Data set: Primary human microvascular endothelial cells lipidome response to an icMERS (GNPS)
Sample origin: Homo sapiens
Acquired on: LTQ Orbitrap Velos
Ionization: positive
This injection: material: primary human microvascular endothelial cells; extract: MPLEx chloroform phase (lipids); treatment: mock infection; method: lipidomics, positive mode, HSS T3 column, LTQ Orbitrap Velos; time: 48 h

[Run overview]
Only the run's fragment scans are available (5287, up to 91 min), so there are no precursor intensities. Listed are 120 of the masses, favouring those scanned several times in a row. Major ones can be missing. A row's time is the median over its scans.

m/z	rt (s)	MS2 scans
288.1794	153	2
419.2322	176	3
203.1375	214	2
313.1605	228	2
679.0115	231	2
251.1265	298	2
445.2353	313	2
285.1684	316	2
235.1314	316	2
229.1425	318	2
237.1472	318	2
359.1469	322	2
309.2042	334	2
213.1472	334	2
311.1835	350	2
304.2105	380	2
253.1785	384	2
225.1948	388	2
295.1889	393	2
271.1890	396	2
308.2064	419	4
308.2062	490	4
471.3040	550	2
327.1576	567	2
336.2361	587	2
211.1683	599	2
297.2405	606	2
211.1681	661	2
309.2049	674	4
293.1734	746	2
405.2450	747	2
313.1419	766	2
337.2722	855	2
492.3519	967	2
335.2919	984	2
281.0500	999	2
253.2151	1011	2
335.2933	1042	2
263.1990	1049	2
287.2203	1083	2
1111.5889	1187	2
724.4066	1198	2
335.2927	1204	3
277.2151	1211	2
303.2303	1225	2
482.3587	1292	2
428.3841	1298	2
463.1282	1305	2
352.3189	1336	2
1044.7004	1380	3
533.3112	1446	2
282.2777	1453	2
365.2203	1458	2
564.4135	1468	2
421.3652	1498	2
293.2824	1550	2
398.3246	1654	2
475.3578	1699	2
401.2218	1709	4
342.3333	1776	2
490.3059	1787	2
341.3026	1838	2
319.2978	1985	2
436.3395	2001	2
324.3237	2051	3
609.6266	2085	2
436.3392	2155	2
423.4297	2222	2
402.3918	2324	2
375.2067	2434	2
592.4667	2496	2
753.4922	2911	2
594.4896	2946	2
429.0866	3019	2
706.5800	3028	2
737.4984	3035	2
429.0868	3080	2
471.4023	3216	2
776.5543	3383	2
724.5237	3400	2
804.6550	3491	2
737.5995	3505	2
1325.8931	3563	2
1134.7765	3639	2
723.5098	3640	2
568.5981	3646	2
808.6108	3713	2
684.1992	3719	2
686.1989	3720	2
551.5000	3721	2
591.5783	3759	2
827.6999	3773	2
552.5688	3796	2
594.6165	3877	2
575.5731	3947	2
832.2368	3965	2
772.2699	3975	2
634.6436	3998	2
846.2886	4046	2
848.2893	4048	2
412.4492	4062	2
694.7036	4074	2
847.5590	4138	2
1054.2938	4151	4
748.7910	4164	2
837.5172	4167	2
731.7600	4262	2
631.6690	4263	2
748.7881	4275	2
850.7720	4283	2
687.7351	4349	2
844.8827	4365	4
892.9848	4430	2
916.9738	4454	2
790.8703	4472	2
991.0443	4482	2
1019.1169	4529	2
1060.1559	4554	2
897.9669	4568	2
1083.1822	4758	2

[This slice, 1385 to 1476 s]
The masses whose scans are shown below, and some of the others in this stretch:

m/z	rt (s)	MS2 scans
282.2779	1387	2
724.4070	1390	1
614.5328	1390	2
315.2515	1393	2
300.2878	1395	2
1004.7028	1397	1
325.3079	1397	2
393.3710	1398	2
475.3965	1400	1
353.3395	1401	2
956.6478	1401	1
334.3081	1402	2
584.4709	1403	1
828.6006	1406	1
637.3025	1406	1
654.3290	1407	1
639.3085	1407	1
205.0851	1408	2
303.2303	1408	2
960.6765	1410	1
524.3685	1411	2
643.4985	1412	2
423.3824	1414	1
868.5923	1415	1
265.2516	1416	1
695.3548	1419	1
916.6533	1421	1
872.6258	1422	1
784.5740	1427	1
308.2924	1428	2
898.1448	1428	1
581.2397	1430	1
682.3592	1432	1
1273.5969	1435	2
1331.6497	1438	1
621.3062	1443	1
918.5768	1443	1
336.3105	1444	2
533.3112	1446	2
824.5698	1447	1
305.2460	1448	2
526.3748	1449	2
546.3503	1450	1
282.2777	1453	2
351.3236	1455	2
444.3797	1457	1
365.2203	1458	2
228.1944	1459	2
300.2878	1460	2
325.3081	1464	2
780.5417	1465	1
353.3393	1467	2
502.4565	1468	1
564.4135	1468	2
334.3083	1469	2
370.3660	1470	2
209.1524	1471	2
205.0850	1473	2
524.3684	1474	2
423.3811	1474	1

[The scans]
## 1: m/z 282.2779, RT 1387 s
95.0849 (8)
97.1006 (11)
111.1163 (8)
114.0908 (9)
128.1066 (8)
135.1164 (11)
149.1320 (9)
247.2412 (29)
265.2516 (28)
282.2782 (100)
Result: Tentatively the lipid FA 18:1 amide (C18H35NO, [M+H]+).
Fragment ions:
- 95.0849 = C7H11+ loss of C11H25NO
- 97.1006 = C7H13+ loss of C11H23NO
- 111.1163 = C8H15+ loss of C10H21NO
- 114.0908 = C6H12NO+ loss of C12H24
- 128.1066 = C7H14NO+ loss of C11H22
- 135.1164 = C10H15+
- 149.1320 = C11H17+
- 247.2412 = C18H31+ loss of H2O + NH3
- 265.2516 = C18H33O+ loss of NH3
- 282.2782 = C18H36NO+ precursor

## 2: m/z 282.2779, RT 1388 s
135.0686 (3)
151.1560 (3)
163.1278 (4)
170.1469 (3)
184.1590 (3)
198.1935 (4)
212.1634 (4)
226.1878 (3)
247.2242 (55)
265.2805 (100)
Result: Best ion formula, uncertain: C18H36NO+. Much of the strong signal is not assigned to this ion.

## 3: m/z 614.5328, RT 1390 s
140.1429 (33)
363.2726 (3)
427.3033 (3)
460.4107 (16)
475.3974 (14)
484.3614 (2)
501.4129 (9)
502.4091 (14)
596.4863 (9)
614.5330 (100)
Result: Candidate ion formulas, none certain: C36H72NO6+ 0.77. Under C36H72NO6+: fragment formulas: 502.4091 C28H56NO6+, 501.4129 C29H57O6+, 475.3974 C27H55O6+, 363.2726 C19H39O6+.

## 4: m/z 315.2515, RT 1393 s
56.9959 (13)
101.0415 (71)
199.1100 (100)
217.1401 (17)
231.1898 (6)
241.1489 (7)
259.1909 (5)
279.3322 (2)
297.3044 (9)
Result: Composition C18H35O4+; not identified further. This scan alone may not settle the call. Much of the strong signal is not assigned to this ion.

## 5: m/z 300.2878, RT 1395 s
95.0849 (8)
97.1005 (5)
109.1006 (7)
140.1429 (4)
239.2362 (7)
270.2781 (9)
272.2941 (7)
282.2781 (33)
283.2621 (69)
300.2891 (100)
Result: [M+H]+ of C18H37NO2; a weak lead is Palmitoylethanolamide, CCCCCCCCCCCCCCCC(=O)NCCO or something close to it. Class: Organonitrogen compounds.
Fragment ions:
- 95.0849 = C7H11+
- 97.1005 = C7H13+
- 109.1006 = C8H13+
- 140.1429 = C9H18N+ loss of C9H20O2
- 239.2362 = C16H31O+ loss of C2H7NO
- 270.2781 = C17H36NO+ loss of CH2O
- 272.2941 = C17H38NO+ loss of CO
- 282.2781 = C18H36NO+ loss of H2O
- 283.2621 = C18H35O2+ loss of NH3
- 300.2891 = C18H38NO2+ precursor

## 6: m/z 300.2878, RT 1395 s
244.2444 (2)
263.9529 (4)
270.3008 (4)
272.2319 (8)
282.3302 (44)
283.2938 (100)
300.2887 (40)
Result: Best ion formula, uncertain: C18H38NO2+. Much of the strong signal is not assigned to this ion.

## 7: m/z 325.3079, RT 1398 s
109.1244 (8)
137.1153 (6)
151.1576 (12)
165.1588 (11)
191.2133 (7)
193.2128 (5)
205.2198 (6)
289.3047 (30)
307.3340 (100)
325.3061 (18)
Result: Composition C21H41O2+; not identified further. This scan alone may not settle the call. Much of the strong signal is not assigned to this ion.

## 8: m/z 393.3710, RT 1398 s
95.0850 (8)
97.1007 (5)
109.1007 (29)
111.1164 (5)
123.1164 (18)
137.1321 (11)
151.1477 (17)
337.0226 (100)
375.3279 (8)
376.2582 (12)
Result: Best ion formula, uncertain: C26H49O2+. This scan alone may not settle the call.

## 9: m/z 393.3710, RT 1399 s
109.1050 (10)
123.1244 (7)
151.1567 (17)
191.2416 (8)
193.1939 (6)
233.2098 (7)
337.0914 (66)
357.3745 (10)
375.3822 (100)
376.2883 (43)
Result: Best ion formula, uncertain: C26H49O2+. This scan alone may not settle the call. Much of the strong signal is not assigned to this ion.

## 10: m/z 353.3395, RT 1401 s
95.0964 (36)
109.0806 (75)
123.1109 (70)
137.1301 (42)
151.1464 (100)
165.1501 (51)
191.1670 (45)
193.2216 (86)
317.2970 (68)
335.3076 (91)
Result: Composition C23H45O2+; not identified further. This scan alone may not settle the call. Much of the strong signal is not assigned to this ion.

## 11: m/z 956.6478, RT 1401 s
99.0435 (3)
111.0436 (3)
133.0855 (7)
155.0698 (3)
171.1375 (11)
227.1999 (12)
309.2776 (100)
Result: Low-mass fragments fit 171.1375 C10H19O2+, 133.0855 C6H13O3+.

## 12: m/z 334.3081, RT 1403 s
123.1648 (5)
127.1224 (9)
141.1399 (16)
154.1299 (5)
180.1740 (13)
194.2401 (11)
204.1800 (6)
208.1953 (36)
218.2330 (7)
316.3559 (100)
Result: Composition C22H40NO+; not identified further. This scan alone may not settle the call. Much of the strong signal is not assigned to this ion.

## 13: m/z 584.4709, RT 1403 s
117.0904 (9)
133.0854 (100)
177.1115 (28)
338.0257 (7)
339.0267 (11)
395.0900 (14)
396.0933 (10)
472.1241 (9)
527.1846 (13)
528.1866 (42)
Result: Ion C30H66NO9+, likely [M+NH4]+ of C30H62O9; structure open.
Fragment ions:
- 117.0904 = C6H13O2+
- 133.0854 = C6H13O3+
- 177.1115 = C8H17O4+
Chance of each structure for C30H62O9 [M+NH4]+:
- CCCCCCCCCCCCCCOCCOCCOCCOCCOCCOCCOCCOCCO, p=0.38
- CCCCCCCCOCCOCCOCCOCCOCCOCCOCCOCCOCCCCCC, p=0.06
- CCCCCCCOCCOCCOCCOCCOCCOCCOCCOCCOCCCCCCC, p=0.05
- CCCCCCCCCCCCOCCOCCOCCOCCOCCOCCOCCOCCOCC, p=0.04
- not listed, p=0.47

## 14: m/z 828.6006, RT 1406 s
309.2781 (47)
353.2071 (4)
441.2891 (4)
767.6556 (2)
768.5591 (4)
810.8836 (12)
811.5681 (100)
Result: Composition C42H86NO14+; not identified further. This scan alone may not settle the call.

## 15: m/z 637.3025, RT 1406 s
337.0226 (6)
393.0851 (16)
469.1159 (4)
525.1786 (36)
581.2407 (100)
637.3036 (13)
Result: Candidate ion formulas, none certain: C29H49O15+ 0.83. If right, neutral C29H48O15, [M+H]+. Under C29H49O15+: fragments: 581.2407 C25H41O15+, 525.1786 C21H33O15+, 469.1159 C17H25O15+, 393.0851 C11H21O15+. Neutral losses: C4H8 to 581.2407.

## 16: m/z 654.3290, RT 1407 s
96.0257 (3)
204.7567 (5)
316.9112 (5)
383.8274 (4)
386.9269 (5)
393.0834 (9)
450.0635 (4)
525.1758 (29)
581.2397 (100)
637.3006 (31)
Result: Best ion formula, uncertain: C33H54NO8P2+.
Fragment ions:
- 393.0834 = C15H23O8P2+
- 525.1758 = C25H35O8P2+ loss of C8H19N
- 581.2397 = C29H43O8P2+ loss of C4H11N
- 637.3006 = C33H51O8P2+ loss of NH3
Chance of each structure for C33H50O8P2 [M+NH4]+:
- CC(C)(C)c1ccc(OP2(=O)OCC3(CO2)COP(=O)(Oc2ccc(C(C)(C)C)cc2C(C)(C)C)OC3)c(C(C)(C)C)c1, p=0.33
- not listed, p=0.67

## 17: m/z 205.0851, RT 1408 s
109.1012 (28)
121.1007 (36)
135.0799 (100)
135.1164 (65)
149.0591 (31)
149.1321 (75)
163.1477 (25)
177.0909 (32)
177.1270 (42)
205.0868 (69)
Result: Composition C12H13O3+; not identified further.

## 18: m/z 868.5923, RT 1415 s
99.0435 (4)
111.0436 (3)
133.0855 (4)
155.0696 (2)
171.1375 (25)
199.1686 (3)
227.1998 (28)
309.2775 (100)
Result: Ion C44H86NO15+, likely [M+NH4]+ of C44H82O15; structure open.
Fragment ions:
- 99.0435 = C5H7O2+
- 171.1375 = C10H19O2+
- 227.1998 = C14H27O2+
- 309.2775 = C20H37O2+
Chance of each structure for C44H82O15 [M+NH4]+:
- CCCCCCCCC=CCCCCCCCC(=O)OCCOCCOCCOCCOCCOCCOCCOCCOCCOCCOC(=O)CCCCC(=O)O (in silico), p=0.17
- not listed, p=0.83

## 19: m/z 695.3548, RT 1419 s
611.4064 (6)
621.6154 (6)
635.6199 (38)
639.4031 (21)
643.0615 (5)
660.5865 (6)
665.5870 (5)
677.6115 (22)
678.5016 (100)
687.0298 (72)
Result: Best ion formula, uncertain: C35H57N2O8P2+. Another ion of the same compound would help confirm this. Much of the strong signal is not assigned to this ion.

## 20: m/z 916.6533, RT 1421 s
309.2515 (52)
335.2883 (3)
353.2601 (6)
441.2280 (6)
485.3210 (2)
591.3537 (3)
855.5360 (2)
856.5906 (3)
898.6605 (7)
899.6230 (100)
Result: [M+NH4]+ of C46H90O16; probably CCCCCCCCC=CCCCCCCCC(=O)OCCOCCOCCOCCOCCOCCOCCOCCOCCOCCOCCOCCOCCOCCO or a near isomer. This scan alone may not settle the call.
Fragment ions:
- 899.6230 = C46H91O16+ loss of NH3

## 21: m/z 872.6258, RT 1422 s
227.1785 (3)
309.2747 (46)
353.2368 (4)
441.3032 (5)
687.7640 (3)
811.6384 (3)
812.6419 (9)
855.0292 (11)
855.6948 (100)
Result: Best ion formula, uncertain: C44H90NO15+. This scan alone may not settle the call. Much of the strong signal is not assigned to this ion.

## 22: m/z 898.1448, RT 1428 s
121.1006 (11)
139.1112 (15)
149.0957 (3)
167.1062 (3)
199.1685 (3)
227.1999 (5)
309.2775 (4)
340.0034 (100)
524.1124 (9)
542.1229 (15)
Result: Low-mass fragments fit 139.1112 C9H15O+, 121.1006 C9H13+.

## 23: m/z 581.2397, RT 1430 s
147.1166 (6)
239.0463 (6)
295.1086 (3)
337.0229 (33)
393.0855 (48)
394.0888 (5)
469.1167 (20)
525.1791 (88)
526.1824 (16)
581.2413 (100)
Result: Neutral losses: C4H8 to 525.1791. Low-mass fragments fit 147.1166 C11H15+.

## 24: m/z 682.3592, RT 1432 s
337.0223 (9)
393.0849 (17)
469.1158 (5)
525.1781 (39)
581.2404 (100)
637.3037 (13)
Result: Candidate ion formulas, none certain: C29H57NNaO15+ 0.14. Neutral losses: C2H7N to 637.3037.

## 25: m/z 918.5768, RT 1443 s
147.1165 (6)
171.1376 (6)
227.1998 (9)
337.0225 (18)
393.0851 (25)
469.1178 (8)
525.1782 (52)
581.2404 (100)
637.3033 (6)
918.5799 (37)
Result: Low-mass fragments fit 171.1376 C10H19O2+, 147.1165 C11H15+.

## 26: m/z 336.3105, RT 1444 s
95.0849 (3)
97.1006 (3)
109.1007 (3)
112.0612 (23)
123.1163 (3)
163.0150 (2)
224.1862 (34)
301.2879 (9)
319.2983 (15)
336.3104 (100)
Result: Tentatively CC(C)(C)CC(C)(C)Nc1ncnc(NC(C)(C)CC(C)(C)C)n1 (C19H37N5, [M+H]+). Class: Triazines.
Fragment ions:
- 95.0849 = C7H11+
- 97.1006 = C7H13+
- 109.1007 = C8H13+
- 123.1163 = C9H15+
- 224.1862 = C11H22N5+ loss of C8H16
- 336.3104 = C19H38N5+ precursor
Chance of each structure for C19H37N5 [M+H]+:
- CC(C)(C)CC(C)(C)Nc1ncnc(NC(C)(C)CC(C)(C)C)n1, p=0.51
- 2-N,4-N-bis(2-ethylhexyl)-1,3,5-triazine-2,4-diamine, CCCCC(CC)CNc1ncnc(NCC(CC)CCCC)n1, p=0.06
- CCC(C)(C)C(C)(C)Nc1ncnc(NC(C)(C)C(C)(C)CC)n1, p=0.04
- not listed, p=0.39

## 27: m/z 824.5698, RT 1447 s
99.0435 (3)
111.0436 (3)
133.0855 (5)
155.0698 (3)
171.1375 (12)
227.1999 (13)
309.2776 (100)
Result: Best ion formula, uncertain: C42H82NO14+.
Fragment ions:
- 133.0855 = C6H13O3+
- 171.1375 = C10H19O2+
- 227.1999 = C14H27O2+
- 309.2776 = C20H37O2+
Chance of each structure for C42H78O14 [M+NH4]+:
- CCCCCCCCC=CCCCCCCCC(=O)OCCOCCOCCOCCOCCOCCOCCOCCOCCOC(=O)CCCCC(=O)O (in silico), p=0.16
- not listed, p=0.84

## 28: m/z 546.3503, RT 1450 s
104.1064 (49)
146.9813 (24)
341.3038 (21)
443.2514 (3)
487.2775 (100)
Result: LPC 18:0, C26H54NO7P, [M+Na]+ (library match).
Fragment ions:
- 104.1064 = C5H14NO+
- 146.9813 = C2H5NaO4P+
- 341.3038 = C21H41O3+
- 443.2514 = C21H41NaO6P+ loss of C5H13NO
- 487.2775 = C23H45NaO7P+ loss of C3H9N

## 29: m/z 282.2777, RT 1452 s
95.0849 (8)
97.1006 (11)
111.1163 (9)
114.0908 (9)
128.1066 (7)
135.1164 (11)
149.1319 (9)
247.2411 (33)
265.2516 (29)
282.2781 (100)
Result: Tentatively the lipid FA 18:1 amide (C18H35NO, [M+H]+).
Fragment ions:
- 95.0849 = C7H11+ loss of C11H25NO
- 97.1006 = C7H13+ loss of C11H23NO
- 111.1163 = C8H15+ loss of C10H21NO
- 114.0908 = C6H12NO+ loss of C12H24
- 128.1066 = C7H14NO+ loss of C11H22
- 135.1164 = C10H15+
- 149.1319 = C11H17+
- 247.2411 = C18H31+ loss of H2O + NH3
- 265.2516 = C18H33O+ loss of NH3
- 282.2781 = C18H36NO+ precursor

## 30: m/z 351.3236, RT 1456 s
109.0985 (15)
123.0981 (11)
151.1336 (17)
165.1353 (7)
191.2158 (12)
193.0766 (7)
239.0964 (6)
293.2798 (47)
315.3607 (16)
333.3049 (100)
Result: Composition C23H43O2+; not identified further. This scan alone may not settle the call. Much of the strong signal is not assigned to this ion.

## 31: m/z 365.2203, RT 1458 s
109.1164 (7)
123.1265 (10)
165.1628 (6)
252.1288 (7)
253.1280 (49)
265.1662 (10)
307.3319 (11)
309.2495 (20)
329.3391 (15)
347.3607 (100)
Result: Composition C23H29N2O2+; not identified further. This scan alone may not settle the call.

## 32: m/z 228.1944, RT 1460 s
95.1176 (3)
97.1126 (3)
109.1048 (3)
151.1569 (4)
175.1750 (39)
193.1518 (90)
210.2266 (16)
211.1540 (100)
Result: Best ion formula, uncertain: C13H26NO2+. This scan alone may not settle the call. Much of the strong signal is not assigned to this ion.

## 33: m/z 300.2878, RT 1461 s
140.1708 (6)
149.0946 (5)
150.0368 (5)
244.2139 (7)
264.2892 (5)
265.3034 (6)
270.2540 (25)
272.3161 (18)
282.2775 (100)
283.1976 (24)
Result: Ion C18H38NO2+, likely [M+H]+ of C18H37NO2; structure open. This scan alone may not settle the call.
Fragment ions:
- 282.2775 = C18H36NO+ loss of H2O

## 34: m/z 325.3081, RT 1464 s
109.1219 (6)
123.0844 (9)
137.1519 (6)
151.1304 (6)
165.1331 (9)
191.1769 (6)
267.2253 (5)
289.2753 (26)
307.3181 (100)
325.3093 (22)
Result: Composition C21H41O2+; not identified further. This scan alone may not settle the call. Much of the strong signal is not assigned to this ion.

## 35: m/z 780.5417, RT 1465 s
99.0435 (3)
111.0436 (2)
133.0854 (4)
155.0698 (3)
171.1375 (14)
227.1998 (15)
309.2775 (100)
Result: Ion C40H78NO13+, likely [M+NH4]+ of C40H74O13; structure open.
Fragment ions:
- 133.0854 = C6H13O3+
- 171.1375 = C10H19O2+
- 227.1998 = C14H27O2+
- 309.2775 = C20H37O2+
Chance of each structure for C40H74O13 [M+NH4]+:
- CCCCCCCCC=CCCCCCCCC(=O)OCCOCCOCCOCCOCCOCCOCCOCCOC(=O)CCCCC(=O)O (in silico), p=0.19
- not listed, p=0.81

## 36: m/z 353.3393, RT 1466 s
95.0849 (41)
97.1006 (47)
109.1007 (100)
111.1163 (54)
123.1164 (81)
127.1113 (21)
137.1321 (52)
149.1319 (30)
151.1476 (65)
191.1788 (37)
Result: Ion C23H45O2+, likely [M+H]+ of C23H44O2; structure open.
Fragment ions:
- 95.0849 = C7H11+
- 97.1006 = C7H13+
- 109.1007 = C8H13+
- 111.1163 = C8H15+
- 123.1164 = C9H15+
- 127.1113 = C8H15O+
- 137.1321 = C10H17+
- 149.1319 = C11H17+
- 151.1476 = C11H19+
- 191.1788 = C14H23+

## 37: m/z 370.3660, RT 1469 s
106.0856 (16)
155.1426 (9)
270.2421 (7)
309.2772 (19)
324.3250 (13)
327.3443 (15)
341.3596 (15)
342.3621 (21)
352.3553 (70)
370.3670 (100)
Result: Composition C23H48NO2+; not identified further.
Fragment ions:
- 106.0856 = C4H12NO2+
- 155.1426 = C10H19O+
- 270.2421 = C16H32NO2+ loss of C7H16
- 324.3250 = C21H42NO+ loss of C2H6O
- 352.3553 = C23H46NO+ loss of H2O
- 370.3670 = C23H48NO2+ precursor

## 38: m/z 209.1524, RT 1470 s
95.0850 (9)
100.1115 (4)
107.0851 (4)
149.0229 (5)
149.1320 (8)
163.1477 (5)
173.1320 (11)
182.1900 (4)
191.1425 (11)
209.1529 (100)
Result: Ion C13H21O2+, likely [M+H]+ of C13H20O2; structure open.
Fragment ions:
- 95.0850 = C7H11+ loss of C6H10O2
- 107.0851 = C8H11+ loss of C5H10O2
- 149.1320 = C11H17+ loss of C2H4O2
- 163.1477 = C12H19+ loss of CH2O2
- 173.1320 = C13H17+ loss of 2 H2O
- 191.1425 = C13H19O+ loss of H2O
- 209.1529 = C13H21O2+ precursor

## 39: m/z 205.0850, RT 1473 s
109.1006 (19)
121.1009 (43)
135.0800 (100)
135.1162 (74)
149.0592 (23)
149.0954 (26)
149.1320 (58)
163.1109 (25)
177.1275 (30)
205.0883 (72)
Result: Best ion formula, uncertain: C12H13O3+.

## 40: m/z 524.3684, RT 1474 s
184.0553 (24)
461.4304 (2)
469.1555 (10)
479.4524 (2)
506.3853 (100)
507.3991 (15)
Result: Best ion formula, uncertain: C26H55NO7P+. This scan alone may not settle the call. Much of the strong signal is not assigned to this ion.

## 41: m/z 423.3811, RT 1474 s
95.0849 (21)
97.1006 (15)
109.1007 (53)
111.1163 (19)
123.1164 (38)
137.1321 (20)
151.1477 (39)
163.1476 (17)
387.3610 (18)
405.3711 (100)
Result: Composition C27H51O3+; not identified further.
Fragment ions:
- 95.0849 = C7H11+
- 97.1006 = C7H13+
- 109.1007 = C8H13+
- 111.1163 = C8H15+
- 123.1164 = C9H15+
- 137.1321 = C10H17+
- 151.1477 = C11H19+
- 163.1476 = C12H19+
- 387.3610 = C27H47O+ loss of 2 H2O
- 405.3711 = C27H49O2+ loss of H2O

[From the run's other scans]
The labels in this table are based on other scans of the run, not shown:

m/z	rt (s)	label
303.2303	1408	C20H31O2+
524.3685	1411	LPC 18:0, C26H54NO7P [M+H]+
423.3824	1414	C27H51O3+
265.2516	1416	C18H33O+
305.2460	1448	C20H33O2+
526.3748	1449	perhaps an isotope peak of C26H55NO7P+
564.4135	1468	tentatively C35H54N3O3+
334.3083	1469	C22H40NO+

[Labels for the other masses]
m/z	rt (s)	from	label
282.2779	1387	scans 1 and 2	tentatively FA 18:1 amide, C18H35NO [M+H]+, usually a lab contaminant
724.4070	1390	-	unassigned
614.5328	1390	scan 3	unassigned
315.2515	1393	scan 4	probably C18H35O4+ (the spectrum may be mixed)
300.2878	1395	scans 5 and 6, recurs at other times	tentatively Palmitoylethanolamide or an isomer, C18H37NO2 [M+H]+ (perhaps background, or a peak's tail)
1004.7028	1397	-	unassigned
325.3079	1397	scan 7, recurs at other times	probably C21H41O2+ (the spectrum may be mixed) (perhaps background, or a peak's tail)
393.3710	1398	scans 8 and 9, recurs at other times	tentatively C26H49O2+ (perhaps background, or a peak's tail)
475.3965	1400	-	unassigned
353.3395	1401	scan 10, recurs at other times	probably C23H45O2+ (the spectrum may be mixed) (perhaps background, or a peak's tail)
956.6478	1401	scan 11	unassigned
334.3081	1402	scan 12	probably C22H40NO+ (the spectrum may be mixed)
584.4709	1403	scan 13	probably C30H62O9 [M+NH4]+
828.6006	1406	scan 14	probably C42H86NO14+
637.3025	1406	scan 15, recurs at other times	unassigned (perhaps background, or a peak's tail)
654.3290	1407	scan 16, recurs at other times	tentatively C33H54NO8P2+ (perhaps background, or a peak's tail)
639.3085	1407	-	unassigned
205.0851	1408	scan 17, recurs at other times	probably C12H13O3+ (perhaps background, or a peak's tail)
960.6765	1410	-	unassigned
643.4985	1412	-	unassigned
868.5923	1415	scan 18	probably C44H82O15 [M+NH4]+
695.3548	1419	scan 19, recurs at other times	tentatively C35H57N2O8P2+ (the spectrum may be mixed) (perhaps background, or a peak's tail)
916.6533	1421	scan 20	likely CCCCCCCCC=CCCCCCCCC(=O)OCCOCCOCCOCCOCCOCCOCCOCCOCCOCCOCCOCCOCCOCCO or an isomer, C46H90O16 [M+NH4]+, usually a lab contaminant
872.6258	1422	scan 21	tentatively C44H90NO15+ (the spectrum may be mixed)
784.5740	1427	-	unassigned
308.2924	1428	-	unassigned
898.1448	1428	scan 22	unassigned
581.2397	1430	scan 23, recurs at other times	unassigned (perhaps background, or a peak's tail)
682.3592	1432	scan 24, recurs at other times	unassigned (perhaps background, or a peak's tail)
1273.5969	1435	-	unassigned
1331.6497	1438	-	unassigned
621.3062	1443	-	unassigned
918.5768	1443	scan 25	unassigned
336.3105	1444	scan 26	tentatively CC(C)(C)CC(C)(C)Nc1ncnc(NC(C)(C)CC(C)(C)C)n1, C19H37N5 [M+H]+, usually a lab contaminant
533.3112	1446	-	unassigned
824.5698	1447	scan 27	tentatively C42H82NO14+
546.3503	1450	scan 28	putatively LPC 18:0, C26H54NO7P [M+Na]+
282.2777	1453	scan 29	tentatively FA 18:1 amide, C18H35NO [M+H]+, usually a lab contaminant
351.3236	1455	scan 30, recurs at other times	probably C23H43O2+ (the spectrum may be mixed) (perhaps background, or a peak's tail)
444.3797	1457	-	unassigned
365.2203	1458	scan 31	probably C23H29N2O2+
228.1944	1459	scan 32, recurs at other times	tentatively C13H26NO2+ (the spectrum may be mixed) (perhaps background, or a peak's tail)
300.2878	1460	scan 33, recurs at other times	probably C18H37NO2 [M+H]+ (perhaps background, or a peak's tail)
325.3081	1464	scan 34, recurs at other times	probably C21H41O2+ (the spectrum may be mixed) (perhaps background, or a peak's tail)
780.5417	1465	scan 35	probably C40H74O13 [M+NH4]+
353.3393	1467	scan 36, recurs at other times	probably C23H44O2 [M+H]+ (perhaps background, or a peak's tail)
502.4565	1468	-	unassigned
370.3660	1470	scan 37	C23H48NO2+
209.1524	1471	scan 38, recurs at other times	probably C13H20O2 [M+H]+ (perhaps background, or a peak's tail)
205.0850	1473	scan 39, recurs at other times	tentatively C12H13O3+ (perhaps background, or a peak's tail)
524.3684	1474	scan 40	tentatively C26H55NO7P+ (the spectrum may be mixed)
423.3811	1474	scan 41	C27H51O3+